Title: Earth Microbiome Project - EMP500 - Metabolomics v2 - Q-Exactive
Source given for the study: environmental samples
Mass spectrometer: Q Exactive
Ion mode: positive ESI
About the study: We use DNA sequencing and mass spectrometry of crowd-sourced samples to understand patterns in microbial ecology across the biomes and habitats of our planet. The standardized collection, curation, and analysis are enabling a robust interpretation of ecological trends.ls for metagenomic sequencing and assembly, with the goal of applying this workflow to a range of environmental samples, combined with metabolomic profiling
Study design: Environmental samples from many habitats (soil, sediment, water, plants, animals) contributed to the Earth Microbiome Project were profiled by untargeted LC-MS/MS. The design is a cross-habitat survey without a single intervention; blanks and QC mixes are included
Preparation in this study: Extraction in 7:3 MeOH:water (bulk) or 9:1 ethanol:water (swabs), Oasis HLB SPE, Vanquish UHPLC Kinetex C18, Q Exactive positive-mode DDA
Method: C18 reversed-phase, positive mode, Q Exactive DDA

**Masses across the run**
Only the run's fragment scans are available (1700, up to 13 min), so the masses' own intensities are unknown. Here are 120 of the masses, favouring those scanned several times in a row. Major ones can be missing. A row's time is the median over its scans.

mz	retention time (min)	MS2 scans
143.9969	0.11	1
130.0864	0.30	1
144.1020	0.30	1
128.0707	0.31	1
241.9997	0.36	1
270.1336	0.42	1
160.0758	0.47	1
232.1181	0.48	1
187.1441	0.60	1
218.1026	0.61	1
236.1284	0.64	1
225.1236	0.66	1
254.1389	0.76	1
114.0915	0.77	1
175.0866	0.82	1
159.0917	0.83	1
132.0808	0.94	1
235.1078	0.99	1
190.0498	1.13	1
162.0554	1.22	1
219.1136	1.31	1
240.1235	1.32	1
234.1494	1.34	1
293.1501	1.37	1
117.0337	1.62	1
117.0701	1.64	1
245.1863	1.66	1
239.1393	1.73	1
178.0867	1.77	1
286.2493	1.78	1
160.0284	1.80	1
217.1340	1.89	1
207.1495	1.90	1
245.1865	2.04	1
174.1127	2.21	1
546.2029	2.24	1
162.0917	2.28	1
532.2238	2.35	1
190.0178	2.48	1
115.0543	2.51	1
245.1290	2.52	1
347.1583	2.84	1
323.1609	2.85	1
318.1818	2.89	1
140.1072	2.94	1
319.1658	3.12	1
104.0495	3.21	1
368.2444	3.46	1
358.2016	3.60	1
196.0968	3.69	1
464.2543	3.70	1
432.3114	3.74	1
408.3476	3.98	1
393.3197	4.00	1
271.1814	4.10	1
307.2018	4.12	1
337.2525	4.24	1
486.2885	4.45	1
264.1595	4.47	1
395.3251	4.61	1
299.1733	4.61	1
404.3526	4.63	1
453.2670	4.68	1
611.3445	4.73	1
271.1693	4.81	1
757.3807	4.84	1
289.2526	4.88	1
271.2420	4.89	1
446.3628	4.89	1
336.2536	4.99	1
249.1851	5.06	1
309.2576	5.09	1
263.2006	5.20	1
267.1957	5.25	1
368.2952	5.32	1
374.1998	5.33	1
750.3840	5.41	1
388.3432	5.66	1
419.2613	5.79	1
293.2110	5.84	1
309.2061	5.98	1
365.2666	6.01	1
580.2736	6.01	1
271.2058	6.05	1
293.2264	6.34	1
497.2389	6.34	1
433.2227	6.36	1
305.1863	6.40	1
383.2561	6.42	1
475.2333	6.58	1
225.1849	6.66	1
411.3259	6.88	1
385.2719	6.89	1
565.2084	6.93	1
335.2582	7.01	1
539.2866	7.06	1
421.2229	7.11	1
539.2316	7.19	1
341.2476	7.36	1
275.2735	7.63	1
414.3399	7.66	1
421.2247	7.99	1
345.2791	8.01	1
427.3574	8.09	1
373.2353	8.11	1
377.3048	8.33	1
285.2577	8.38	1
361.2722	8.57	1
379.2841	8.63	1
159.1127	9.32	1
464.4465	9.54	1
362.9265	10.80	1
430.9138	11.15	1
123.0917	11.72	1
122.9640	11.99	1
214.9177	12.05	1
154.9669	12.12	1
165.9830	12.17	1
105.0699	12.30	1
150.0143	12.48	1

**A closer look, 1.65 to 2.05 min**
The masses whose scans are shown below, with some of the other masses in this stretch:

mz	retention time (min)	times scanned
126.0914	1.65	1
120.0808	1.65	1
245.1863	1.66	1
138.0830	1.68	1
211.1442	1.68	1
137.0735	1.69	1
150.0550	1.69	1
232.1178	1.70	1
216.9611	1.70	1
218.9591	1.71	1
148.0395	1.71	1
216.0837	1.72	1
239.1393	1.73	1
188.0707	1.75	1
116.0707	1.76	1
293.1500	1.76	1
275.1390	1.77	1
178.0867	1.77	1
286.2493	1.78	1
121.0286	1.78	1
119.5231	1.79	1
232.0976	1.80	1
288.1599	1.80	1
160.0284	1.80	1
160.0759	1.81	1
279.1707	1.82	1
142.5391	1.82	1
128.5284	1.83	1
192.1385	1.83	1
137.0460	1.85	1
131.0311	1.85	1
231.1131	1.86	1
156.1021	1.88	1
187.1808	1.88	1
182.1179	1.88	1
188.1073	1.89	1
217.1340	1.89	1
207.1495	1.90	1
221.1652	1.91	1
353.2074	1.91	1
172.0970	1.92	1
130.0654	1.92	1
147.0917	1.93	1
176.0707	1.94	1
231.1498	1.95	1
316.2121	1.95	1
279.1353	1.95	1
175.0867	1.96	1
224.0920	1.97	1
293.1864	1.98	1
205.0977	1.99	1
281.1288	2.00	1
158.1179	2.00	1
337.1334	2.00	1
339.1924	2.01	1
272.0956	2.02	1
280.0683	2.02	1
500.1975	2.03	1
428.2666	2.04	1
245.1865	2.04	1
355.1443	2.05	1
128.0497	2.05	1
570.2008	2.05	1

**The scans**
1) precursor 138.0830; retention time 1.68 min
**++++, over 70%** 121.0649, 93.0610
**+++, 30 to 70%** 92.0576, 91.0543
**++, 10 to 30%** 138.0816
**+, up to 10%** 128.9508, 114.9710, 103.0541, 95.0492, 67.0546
Ion formula probably C8H10NO+. What was isolated is the M+2 isotope of that ion.

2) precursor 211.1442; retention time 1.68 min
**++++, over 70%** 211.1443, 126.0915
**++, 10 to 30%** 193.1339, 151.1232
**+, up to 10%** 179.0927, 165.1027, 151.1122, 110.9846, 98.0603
Ion C11H19N2O2+, likely [M+H]+ of C11H18N2O2; structure open.
Annotated peaks:
m/z 98.0603 C5H8NO+
m/z 126.0915 C7H12NO+ (loss of C4H7NO)
m/z 151.1122 C10H15O+ (loss of CH4N2O)
m/z 151.1232 C9H15N2+ (loss of C2H4O2)
m/z 165.1027 C9H13N2O+ (loss of C2H6O)
m/z 193.1339 C11H17N2O+ (loss of H2O)
m/z 211.1443 C11H19N2O2+ precursor
Chance of each structure for C11H18N2O2 [M+H]+:
1-[3-(2-oxopyrrolidin-1-yl)propyl]pyrrolidin-2-one, O=C1CCCN1CCCN1CCCC1=O 0.43
2-methyl-N-[3-(2-oxopyrrolidin-1-yl)propyl]prop-2-enamide, C=C(C)C(=O)NCCCN1CCCC1=O 0.04
none of these 0.53

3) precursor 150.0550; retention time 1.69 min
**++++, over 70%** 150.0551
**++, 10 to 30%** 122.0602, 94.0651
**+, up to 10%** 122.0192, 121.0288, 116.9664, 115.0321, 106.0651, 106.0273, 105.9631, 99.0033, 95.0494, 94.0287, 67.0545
Composition C8H8NO2+; not identified further.
Annotated peaks:
m/z 67.0545 C5H7+ (loss of C3HNO2)
m/z 94.0287 C5H4NO+ (loss of C3H4O)
m/z 94.0651 C6H8N+ (loss of C2O2)
m/z 95.0494 C6H7O+ (loss of C2HNO)
m/z 106.0651 C7H8N+ (loss of CO2)
m/z 121.0288 C7H5O2+ (loss of CH3N)
m/z 122.0602 C7H8NO+ (loss of CO)
m/z 150.0551 C8H8NO2+ precursor

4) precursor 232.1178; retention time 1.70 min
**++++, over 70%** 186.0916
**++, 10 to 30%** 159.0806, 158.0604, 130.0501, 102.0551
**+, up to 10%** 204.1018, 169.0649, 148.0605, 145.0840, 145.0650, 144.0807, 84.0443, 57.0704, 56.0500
Ion formula probably C10H18NO5+. The call may need more than this one scan.

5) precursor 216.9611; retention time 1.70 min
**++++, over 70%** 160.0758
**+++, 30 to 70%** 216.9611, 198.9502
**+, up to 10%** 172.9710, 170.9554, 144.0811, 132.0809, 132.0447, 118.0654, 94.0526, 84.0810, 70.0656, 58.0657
Ion formula probably C6H6BrN2O2+. The call may need more than this one scan.

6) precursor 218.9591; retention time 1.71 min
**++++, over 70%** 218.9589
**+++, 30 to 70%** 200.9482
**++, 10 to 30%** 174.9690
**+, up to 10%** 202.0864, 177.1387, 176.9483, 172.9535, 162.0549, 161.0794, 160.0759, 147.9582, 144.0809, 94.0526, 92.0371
Mass differences fit H2O to 200.9482, CO2 to 174.9690.

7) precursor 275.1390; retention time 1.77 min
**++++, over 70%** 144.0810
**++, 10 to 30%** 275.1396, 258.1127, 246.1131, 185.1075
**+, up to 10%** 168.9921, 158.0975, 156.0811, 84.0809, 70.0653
Ion C15H19N2O3+, likely [M+H]+ of C15H18N2O3; structure open.
Annotated peaks:
m/z 70.0653 C4H8N+
m/z 84.0809 C5H10N+
m/z 144.0810 C10H10N+
m/z 156.0811 C11H10N+
m/z 158.0975 C11H12N+
m/z 185.1075 C12H13N2+ (loss of C3H6O3)
m/z 246.1131 C14H16NO3+ (loss of CH3N)
m/z 258.1127 C15H16NO3+ (loss of NH3)
m/z 275.1396 C15H19N2O3+ precursor

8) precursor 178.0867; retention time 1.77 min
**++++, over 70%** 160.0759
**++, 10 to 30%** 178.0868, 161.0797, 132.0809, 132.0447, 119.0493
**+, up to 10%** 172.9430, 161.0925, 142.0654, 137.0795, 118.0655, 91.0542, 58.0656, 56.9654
Ion C10H12NO2+, likely [M+H]+ of C10H11NO2; structure open.
Annotated peaks:
m/z 58.0656 C3H8N+
m/z 91.0542 C7H7+ (loss of C3H5NO2)
m/z 118.0655 C8H8N+ (loss of C2H4O2)
m/z 119.0493 C8H7O+ (loss of C2H5NO)
m/z 132.0447 C8H6NO+ (loss of C2H6O)
m/z 132.0809 C9H10N+ (loss of CH2O2)
m/z 160.0759 C10H10NO+ (loss of H2O)
m/z 178.0868 C10H12NO2+ precursor
Chance of each structure for C10H11NO2 [M+H]+:
3-(2-hydroxyethyl)-1,3-dihydroindol-2-one, O=C1Nc2ccccc2C1CCO 0.06
3-hydroxy-1,3,4,5-tetrahydro-1-benzazepin-2-one, O=C1Nc2ccccc2CCC1O 0.06
3a-Hydroxyfuroindoline, OC12CCOC1Nc1ccccc12 0.04
CC1c2ccccc2NC(=O)C1O (in silico) 0.03
none of these 0.81

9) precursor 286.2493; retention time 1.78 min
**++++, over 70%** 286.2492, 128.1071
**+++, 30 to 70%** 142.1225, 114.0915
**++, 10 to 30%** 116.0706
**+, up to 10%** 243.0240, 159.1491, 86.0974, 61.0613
Ion C15H32N3O2+, likely [M+H]+ of C15H31N3O2; structure open.
Annotated peaks:
m/z 86.0974 C5H12N+
m/z 114.0915 C6H12NO+
m/z 116.0706 C5H10NO2+
m/z 128.1071 C7H14NO+
m/z 142.1225 C8H16NO+
m/z 159.1491 C8H19N2O+
m/z 286.2492 C15H32N3O2+ precursor

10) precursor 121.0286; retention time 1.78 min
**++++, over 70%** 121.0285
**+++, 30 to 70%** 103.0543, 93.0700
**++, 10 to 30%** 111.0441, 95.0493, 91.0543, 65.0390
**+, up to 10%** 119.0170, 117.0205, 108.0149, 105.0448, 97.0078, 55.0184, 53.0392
Composition C7H5O2+; not identified further.

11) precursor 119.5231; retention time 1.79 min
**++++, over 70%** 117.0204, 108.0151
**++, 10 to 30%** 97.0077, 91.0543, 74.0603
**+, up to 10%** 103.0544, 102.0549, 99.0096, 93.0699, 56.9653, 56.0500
Unknown.

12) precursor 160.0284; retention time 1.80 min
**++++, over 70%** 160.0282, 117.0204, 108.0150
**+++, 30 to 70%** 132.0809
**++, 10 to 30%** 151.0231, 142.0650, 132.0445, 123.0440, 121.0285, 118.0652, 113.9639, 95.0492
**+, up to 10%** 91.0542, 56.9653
By mass alone: 95.0492 C6H7O+.

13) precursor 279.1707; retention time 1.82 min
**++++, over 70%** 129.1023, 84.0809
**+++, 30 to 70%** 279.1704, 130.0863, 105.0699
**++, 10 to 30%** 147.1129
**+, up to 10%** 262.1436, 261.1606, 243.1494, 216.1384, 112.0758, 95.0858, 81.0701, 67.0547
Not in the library, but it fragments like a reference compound (NCCCCC(NC(=O)Cc1ccccc1)C(=O)O) offset by +14.0157 = +CH2. 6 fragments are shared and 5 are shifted. Formula C15H22N2O3, [M+H]+. Most simply one more CH2 (methylated form or homolog), position undetermined.
Annotated peaks:
m/z 67.0547 C5H7+
m/z 81.0701 C6H9+
m/z 84.0809 C5H10N+
m/z 105.0699 C8H9+
m/z 112.0758 C6H10NO+
m/z 129.1023 C6H13N2O+
m/z 130.0863 C6H12NO2+
m/z 147.1129 C6H15N2O2+
m/z 216.1384 C14H18NO+ (loss of CH5NO2)
m/z 243.1494 C15H19N2O+ (loss of 2 H2O)
m/z 261.1606 C15H21N2O2+ (loss of H2O)
m/z 262.1436 C15H20NO3+ (loss of NH3)
m/z 279.1704 C15H23N2O3+ precursor

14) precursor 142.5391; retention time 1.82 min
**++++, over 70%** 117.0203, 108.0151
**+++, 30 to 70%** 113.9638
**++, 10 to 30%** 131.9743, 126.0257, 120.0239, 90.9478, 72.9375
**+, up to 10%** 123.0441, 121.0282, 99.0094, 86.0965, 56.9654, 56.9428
Not annotated.

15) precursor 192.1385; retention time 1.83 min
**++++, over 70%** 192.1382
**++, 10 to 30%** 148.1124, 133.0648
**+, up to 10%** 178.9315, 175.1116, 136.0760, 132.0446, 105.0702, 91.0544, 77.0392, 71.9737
Ion C12H18NO+, likely [M+H]+ of C12H17NO; structure open.
Annotated peaks:
m/z 77.0392 C6H5+
m/z 91.0544 C7H7+
m/z 105.0702 C8H9+ (loss of C4H9NO)
m/z 133.0648 C9H9O+ (loss of C3H9N)
m/z 136.0760 C8H10NO+ (loss of C4H8)
m/z 148.1124 C10H14N+ (loss of C2H4O)
m/z 175.1116 C12H15O+ (loss of NH3)
m/z 192.1382 C12H18NO+ precursor
Chance of each structure for C12H17NO [M+H]+:
N-(2-methylpropyl)-2-phenylacetamide, CC(C)CNC(=O)Cc1ccccc1 0.11
none of these 0.89

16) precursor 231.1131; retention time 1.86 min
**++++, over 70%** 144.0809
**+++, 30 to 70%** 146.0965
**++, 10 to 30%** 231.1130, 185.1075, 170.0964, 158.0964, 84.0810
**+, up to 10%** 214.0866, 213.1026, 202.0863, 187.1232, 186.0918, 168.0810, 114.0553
Ion C13H15N2O2+, likely [M+H]+ of C13H14N2O2; structure open.
Annotated peaks:
m/z 84.0810 C5H10N+
m/z 144.0809 C10H10N+ (loss of C3H5NO2)
m/z 146.0965 C10H12N+ (loss of C3H3NO2)
m/z 158.0964 C11H12N+ (loss of C2H3NO2)
m/z 170.0964 C12H12N+ (loss of CH3NO2)
m/z 185.1075 C12H13N2+ (loss of CH2O2)
m/z 187.1232 C12H15N2+ (loss of CO2)
m/z 202.0863 C12H12NO2+ (loss of CH3N)
m/z 213.1026 C13H13N2O+ (loss of H2O)
m/z 214.0866 C13H12NO2+ (loss of NH3)
m/z 231.1130 C13H15N2O2+ precursor

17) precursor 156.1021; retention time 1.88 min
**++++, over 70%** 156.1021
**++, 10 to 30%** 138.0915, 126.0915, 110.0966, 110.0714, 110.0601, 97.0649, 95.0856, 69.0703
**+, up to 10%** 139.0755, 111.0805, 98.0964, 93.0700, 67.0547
Composition C8H14NO2+; not identified further.
Annotated peaks:
m/z 67.0547 C5H7+ (loss of C3H7NO2)
m/z 69.0703 C5H9+ (loss of C3H5NO2)
m/z 93.0700 C7H9+ (loss of CH5NO2)
m/z 95.0856 C7H11+ (loss of CH3NO2)
m/z 97.0649 C6H9O+ (loss of C2H5NO)
m/z 98.0964 C6H12N+ (loss of C2H2O2)
m/z 110.0601 C6H8NO+ (loss of C2H6O)
m/z 110.0966 C7H12N+ (loss of CH2O2)
m/z 111.0805 C7H11O+ (loss of CH3NO)
m/z 126.0915 C7H12NO+ (loss of CH2O)
m/z 138.0915 C8H12NO+ (loss of H2O)
m/z 139.0755 C8H11O2+ (loss of NH3)
m/z 156.1021 C8H14NO2+ precursor

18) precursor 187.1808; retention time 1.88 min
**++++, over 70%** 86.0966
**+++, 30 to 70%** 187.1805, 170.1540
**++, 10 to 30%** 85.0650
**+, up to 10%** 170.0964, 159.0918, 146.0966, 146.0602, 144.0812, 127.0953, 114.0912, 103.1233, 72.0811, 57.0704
Ion C10H23N2O+, likely [M+H]+ of C10H22N2O; structure open.
Annotated peaks:
m/z 57.0704 C4H9+
m/z 72.0811 C4H10N+
m/z 85.0650 C5H9O+
m/z 86.0966 C5H12N+
m/z 103.1233 C5H15N2+ (loss of C5H8O)
m/z 114.0912 C6H12NO+ (loss of C4H11N)
m/z 170.1540 C10H20NO+ (loss of NH3)
m/z 187.1805 C10H23N2O+ precursor
Chance of each structure for C10H22N2O [M+H]+:
C5:0 Cadaverine, CCCCC(=O)NCCCCCN (in silico) 0.06
N-(5-aminopentyl)-3-methylbutanamide, CC(C)CC(=O)NCCCCCN (in silico) 0.05
none of these 0.89

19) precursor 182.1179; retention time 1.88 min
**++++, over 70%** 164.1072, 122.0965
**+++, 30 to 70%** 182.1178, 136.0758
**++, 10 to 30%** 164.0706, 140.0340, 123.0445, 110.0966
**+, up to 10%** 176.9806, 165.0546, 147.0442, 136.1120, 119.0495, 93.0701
Ion C10H16NO2+, likely [M+H]+ of C10H15NO2; structure open.
Annotated peaks:
m/z 93.0701 C7H9+ (loss of C3H7NO2)
m/z 110.0966 C7H12N+ (loss of C3H4O2)
m/z 119.0495 C8H7O+
m/z 122.0965 C8H12N+ (loss of C2H4O2)
m/z 123.0445 C7H7O2+ (loss of C3H9N)
m/z 136.0758 C8H10NO+ (loss of C2H6O)
m/z 136.1120 C9H14N+ (loss of CH2O2)
m/z 164.1072 C10H14NO+ (loss of H2O)
m/z 182.1178 C10H16NO2+ precursor

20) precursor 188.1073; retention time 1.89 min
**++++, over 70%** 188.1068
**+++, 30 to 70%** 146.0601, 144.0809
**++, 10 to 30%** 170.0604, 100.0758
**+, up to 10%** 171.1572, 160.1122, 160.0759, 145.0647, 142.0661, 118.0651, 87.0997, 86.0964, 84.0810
Ion formula probably C12H14NO+.
Annotated peaks:
m/z 84.0810 C5H10N+
m/z 100.0758 C5H10NO+ (loss of C7H4)
m/z 118.0651 C8H8N+ (loss of C4H6O)
m/z 142.0661 C10H8N+ (loss of C2H6O)
m/z 144.0809 C10H10N+ (loss of C2H4O)
m/z 145.0647 C10H9O+ (loss of C2H5N)
m/z 146.0601 C9H8NO+ (loss of C3H6)
m/z 160.0759 C10H10NO+ (loss of C2H4)
m/z 160.1122 C11H14N+ (loss of CO)
m/z 188.1068 C12H14NO+ precursor

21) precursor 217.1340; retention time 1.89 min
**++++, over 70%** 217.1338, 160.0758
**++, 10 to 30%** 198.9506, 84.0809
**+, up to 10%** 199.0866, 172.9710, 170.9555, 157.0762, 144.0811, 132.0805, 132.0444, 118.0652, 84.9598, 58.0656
Composition C13H17N2O+; not identified further.
Annotated peaks:
m/z 58.0656 C3H8N+
m/z 84.0809 C5H10N+
m/z 132.0444 C8H6NO+ (loss of C5H11N)
m/z 132.0805 C9H10N+ (loss of C4H7NO)
m/z 144.0811 C10H10N+ (loss of C3H7NO)
m/z 157.0762 C10H9N2+ (loss of C3H8O)
m/z 160.0758 C10H10NO+ (loss of C3H7N)
m/z 217.1338 C13H17N2O+ precursor

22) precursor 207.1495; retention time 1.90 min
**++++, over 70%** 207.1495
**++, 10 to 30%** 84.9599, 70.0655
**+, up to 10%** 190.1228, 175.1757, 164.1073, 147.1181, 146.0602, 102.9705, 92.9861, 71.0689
Ion formula probably C12H19N2O+.

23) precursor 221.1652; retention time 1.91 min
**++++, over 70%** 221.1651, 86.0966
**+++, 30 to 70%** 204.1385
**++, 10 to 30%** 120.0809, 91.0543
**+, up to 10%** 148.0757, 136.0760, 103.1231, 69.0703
Ion C13H21N2O+, likely [M+H]+ of C13H20N2O; structure open.
Annotated peaks:
m/z 69.0703 C5H9+
m/z 86.0966 C5H12N+
m/z 91.0543 C7H7+
m/z 103.1231 C5H15N2+
m/z 120.0809 C8H10N+
m/z 204.1385 C13H18NO+ (loss of NH3)
m/z 221.1651 C13H21N2O+ precursor
Chance of each structure for C13H20N2O [M+H]+:
N-(5-aminopentyl)-2-phenylacetamide, NCCCCCNC(=O)Cc1ccccc1 (in silico) 0.23
none of these 0.77

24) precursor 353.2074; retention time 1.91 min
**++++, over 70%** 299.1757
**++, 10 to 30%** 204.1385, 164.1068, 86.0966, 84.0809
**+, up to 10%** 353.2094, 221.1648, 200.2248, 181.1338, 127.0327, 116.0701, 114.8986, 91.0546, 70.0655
Mass differences fit 3 H2O to 299.1757. Tentative formulas, best first: C18H29N2O5+ 0.52. The first would be C18H28N2O5 as [M+H]+. Assuming C18H29N2O5+: fragments: 299.1757 C18H23N2O2+, 221.1648 C13H21N2O+, 204.1385 C13H18NO+, 181.1338 C10H17N2O+, 164.1068 C10H14NO+, 116.0701 C5H10NO2+, 86.0966 C5H12N+, 84.0809 C5H10N+, 70.0655 C4H8N+.

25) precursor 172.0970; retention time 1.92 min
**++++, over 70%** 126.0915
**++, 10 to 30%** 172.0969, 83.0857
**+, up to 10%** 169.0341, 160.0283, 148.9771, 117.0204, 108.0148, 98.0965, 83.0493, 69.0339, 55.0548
Ion C8H14NO3+, likely [M+H]+ of C8H13NO3; structure open.
Annotated peaks:
m/z 55.0548 C4H7+
m/z 69.0339 C4H5O+
m/z 83.0857 C6H11+ (loss of C2H3NO3)
m/z 98.0965 C6H12N+ (loss of C2H2O3)
m/z 126.0915 C7H12NO+ (loss of CH2O2)
m/z 172.0969 C8H14NO3+ precursor

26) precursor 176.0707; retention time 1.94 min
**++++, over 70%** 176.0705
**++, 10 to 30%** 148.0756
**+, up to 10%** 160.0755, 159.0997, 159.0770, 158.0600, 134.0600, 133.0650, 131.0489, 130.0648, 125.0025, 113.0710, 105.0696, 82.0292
Composition C10H10NO2+; not identified further.
Annotated peaks:
m/z 82.0292 C4H4NO+ (loss of C6H6O)
m/z 105.0696 C8H9+ (loss of C2HNO2)
m/z 130.0648 C9H8N+ (loss of CH2O2)
m/z 131.0489 C9H7O+ (loss of CH3NO)
m/z 133.0650 C9H9O+ (loss of HNCO)
m/z 134.0600 C8H8NO+ (loss of C2H2O)
m/z 148.0756 C9H10NO+ (loss of CO)
m/z 158.0600 C10H8NO+ (loss of H2O)
m/z 176.0705 C10H10NO2+ precursor

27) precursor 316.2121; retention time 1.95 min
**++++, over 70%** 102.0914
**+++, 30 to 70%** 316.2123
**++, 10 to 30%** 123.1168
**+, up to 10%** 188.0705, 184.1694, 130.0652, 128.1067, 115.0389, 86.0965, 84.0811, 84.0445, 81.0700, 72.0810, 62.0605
Ion C16H30NO5+, likely [M+H]+ of C16H29NO5; structure open.
Annotated peaks:
m/z 62.0605 C2H8NO+
m/z 81.0700 C6H9+
m/z 84.0811 C5H10N+
m/z 86.0965 C5H12N+
m/z 102.0914 C5H12NO+
m/z 123.1168 C9H15+
m/z 316.2123 C16H30NO5+ precursor
Chance of each structure for C16H29NO5 [M+H]+:
COC(=O)CCC(=O)OCCN1C(C)(C)CC(O)CC1(C)C 0.10
CC1(C)CC(OC(=O)CCCC(=O)O)CC(C)(C)N1CCO (in silico) 0.04
COC(=O)CCC(=O)OC1CC(C)(C)N(CCO)C(C)(C)C1 (in silico) 0.04
none of these 0.82

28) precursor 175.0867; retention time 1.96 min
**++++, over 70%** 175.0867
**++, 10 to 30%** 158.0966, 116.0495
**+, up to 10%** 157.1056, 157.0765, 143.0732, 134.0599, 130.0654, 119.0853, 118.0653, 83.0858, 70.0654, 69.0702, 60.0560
Ion formula probably C10H11N2O+. May be an in-source fragment.

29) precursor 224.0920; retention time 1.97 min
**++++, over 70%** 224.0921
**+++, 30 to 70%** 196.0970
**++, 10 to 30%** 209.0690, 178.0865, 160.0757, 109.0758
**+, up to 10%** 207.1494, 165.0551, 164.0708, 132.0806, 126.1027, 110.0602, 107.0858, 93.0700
Ion C11H14NO4+, likely [M+H]+ of C11H13NO4; structure open.
Annotated peaks:
m/z 93.0700 C7H9+
m/z 107.0858 C8H11+
m/z 110.0602 C6H8NO+
m/z 132.0806 C9H10N+ (loss of C2H4O4)
m/z 160.0757 C10H10NO+ (loss of CH2O2 + H2O)
m/z 164.0708 C9H10NO2+ (loss of C2H4O2)
m/z 165.0551 C9H9O3+ (loss of C2H5NO)
m/z 178.0865 C10H12NO2+ (loss of CH2O2)
m/z 196.0970 C10H14NO3+ (loss of CO)
m/z 209.0690 C10H11NO4+•
m/z 224.0921 C11H14NO4+ precursor

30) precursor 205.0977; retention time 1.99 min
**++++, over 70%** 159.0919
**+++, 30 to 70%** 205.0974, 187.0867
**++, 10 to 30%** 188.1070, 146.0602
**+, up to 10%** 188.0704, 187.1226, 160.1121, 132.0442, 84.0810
Ion C11H13N2O2+, likely [M+H]+ of C11H12N2O2; structure open.
Annotated peaks:
m/z 146.0602 C9H8NO+ (loss of C2H5NO)
m/z 159.0919 C10H11N2+ (loss of CH2O2)
m/z 187.0867 C11H11N2O+ (loss of H2O)
m/z 188.0704 C11H10NO2+ (loss of NH3)
m/z 205.0974 C11H13N2O2+ precursor
Chance of each structure for C11H12N2O2 [M+H]+:
Tryptophan, NC(Cc1c[nH]c2ccccc12)C(=O)O 0.26
none of these 0.74

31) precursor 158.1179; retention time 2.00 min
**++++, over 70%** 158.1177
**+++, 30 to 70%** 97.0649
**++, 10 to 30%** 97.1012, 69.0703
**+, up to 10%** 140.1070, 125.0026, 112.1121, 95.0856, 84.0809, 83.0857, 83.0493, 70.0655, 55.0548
Composition C8H16NO2+; not identified further.
Annotated peaks:
m/z 55.0548 C4H7+
m/z 69.0703 C5H9+ (loss of C3H7NO2)
m/z 97.0649 C6H9O+ (loss of C2H7NO)
m/z 97.1012 C7H13+ (loss of CH3NO2)
m/z 140.1070 C8H14NO+ (loss of H2O)
m/z 158.1177 C8H16NO2+ precursor

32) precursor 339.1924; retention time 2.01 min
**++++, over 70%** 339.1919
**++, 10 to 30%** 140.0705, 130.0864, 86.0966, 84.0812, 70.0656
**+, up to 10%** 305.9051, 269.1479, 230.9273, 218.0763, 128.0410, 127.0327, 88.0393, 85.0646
By mass alone: 140.0705 C7H10NO2+, 130.0864 C6H12NO2+, 88.0393 C3H6NO2+, 86.0966 C5H12N+, 85.0646 C5H9O+, 84.0812 C5H10N+, 70.0656 C4H8N+. Tentative formulas, best first: C17H27N2O5+ 0.19.

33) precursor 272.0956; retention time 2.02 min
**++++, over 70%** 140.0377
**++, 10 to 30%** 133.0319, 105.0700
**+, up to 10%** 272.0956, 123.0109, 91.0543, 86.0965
Ion formula probably C12H18NO4S+.
Annotated peaks:
m/z 105.0700 C8H9+
m/z 123.0109 C3H7O3S+
m/z 133.0319 C5H9O2S+
m/z 140.0377 C3H10NO3S+
m/z 272.0956 C12H18NO4S+ precursor

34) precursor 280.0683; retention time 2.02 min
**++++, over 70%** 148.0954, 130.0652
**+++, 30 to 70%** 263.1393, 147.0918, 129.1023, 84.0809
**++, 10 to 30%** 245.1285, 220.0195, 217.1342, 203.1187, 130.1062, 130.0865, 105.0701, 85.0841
By mass alone: 130.0865 C6H12NO2+, 130.0652 C9H8N+, 129.1023 C6H13N2O+, 105.0701 C8H9+, 84.0809 C5H10N+.

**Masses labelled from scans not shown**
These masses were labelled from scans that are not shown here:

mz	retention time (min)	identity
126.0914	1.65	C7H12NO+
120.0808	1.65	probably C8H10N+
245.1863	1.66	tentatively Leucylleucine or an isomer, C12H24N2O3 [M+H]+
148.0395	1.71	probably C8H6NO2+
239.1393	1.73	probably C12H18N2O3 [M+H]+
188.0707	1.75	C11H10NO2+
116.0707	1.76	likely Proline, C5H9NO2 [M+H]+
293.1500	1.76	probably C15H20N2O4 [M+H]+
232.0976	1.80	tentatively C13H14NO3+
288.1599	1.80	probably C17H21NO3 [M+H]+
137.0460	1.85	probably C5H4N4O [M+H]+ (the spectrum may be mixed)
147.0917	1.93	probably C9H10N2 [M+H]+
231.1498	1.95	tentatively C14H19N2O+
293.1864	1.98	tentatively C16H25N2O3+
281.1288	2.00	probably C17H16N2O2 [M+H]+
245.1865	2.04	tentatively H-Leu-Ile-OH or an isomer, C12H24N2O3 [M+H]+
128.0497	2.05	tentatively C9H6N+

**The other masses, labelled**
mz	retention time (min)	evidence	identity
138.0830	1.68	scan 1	perhaps an isotope peak of C8H10NO+
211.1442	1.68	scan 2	probably C11H18N2O2 [M+H]+
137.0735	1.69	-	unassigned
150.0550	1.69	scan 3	C8H8NO2+
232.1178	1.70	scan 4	tentatively C10H18NO5+
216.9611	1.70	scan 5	tentatively C6H6BrN2O2+
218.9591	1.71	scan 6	unassigned
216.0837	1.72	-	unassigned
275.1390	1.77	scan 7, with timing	probably [M+H-H2O]+ of the molecule that gives 293.1500 (C15H20N2O4)
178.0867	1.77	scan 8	probably C10H11NO2 [M+H]+
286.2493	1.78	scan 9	probably C15H31N3O2 [M+H]+
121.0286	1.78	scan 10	probably C7H5O2+
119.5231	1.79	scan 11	unassigned
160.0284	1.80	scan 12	unassigned
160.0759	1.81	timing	probably [M+H-H2O]+ of the molecule that gives 178.0867 (C10H11NO2)
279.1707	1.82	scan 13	probably C15H22N2O3 [M+H]+
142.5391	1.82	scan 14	unassigned
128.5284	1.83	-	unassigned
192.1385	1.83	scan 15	probably C12H17NO [M+H]+
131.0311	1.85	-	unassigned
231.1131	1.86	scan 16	probably C13H14N2O2 [M+H]+
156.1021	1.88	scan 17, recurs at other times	C8H14NO2+ (perhaps background, or a peak's tail)
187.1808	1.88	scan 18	probably C10H22N2O [M+H]+
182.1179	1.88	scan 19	probably C10H15NO2 [M+H]+
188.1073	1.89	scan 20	tentatively C12H14NO+
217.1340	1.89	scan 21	C13H17N2O+
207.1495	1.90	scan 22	tentatively C12H19N2O+
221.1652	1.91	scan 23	probably C13H20N2O [M+H]+
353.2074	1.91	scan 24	unassigned
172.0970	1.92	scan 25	probably C8H13NO3 [M+H]+
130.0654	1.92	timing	probably [M+H-NH3]+ of the molecule that gives 147.0917 (C9H10N2)
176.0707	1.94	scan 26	C10H10NO2+
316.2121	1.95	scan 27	probably C16H29NO5 [M+H]+
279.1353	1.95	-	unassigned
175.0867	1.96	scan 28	tentatively C10H11N2O+
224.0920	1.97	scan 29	probably C11H13NO4 [M+H]+
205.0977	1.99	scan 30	probably C11H12N2O2 [M+H]+
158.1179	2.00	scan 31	C8H16NO2+
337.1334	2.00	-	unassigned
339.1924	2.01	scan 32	unassigned
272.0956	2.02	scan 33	tentatively C12H18NO4S+
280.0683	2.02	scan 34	unassigned
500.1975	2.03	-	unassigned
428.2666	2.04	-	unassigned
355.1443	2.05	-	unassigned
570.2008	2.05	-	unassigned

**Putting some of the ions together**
- At 1.76 min, 2 masses probably come from one molecule, C15H20N2O4: 293.1500 [M+H]+ and 275.1390 [M+H-H2O]+.
- At 1.77 min, 2 masses probably come from one molecule, C10H11NO2: 178.0867 [M+H]+ and 160.0759 [M+H-H2O]+.
- At 1.93 min, 2 masses probably come from one molecule, C9H10N2: 147.0917 [M+H]+ and 130.0654 [M+H-NH3]+.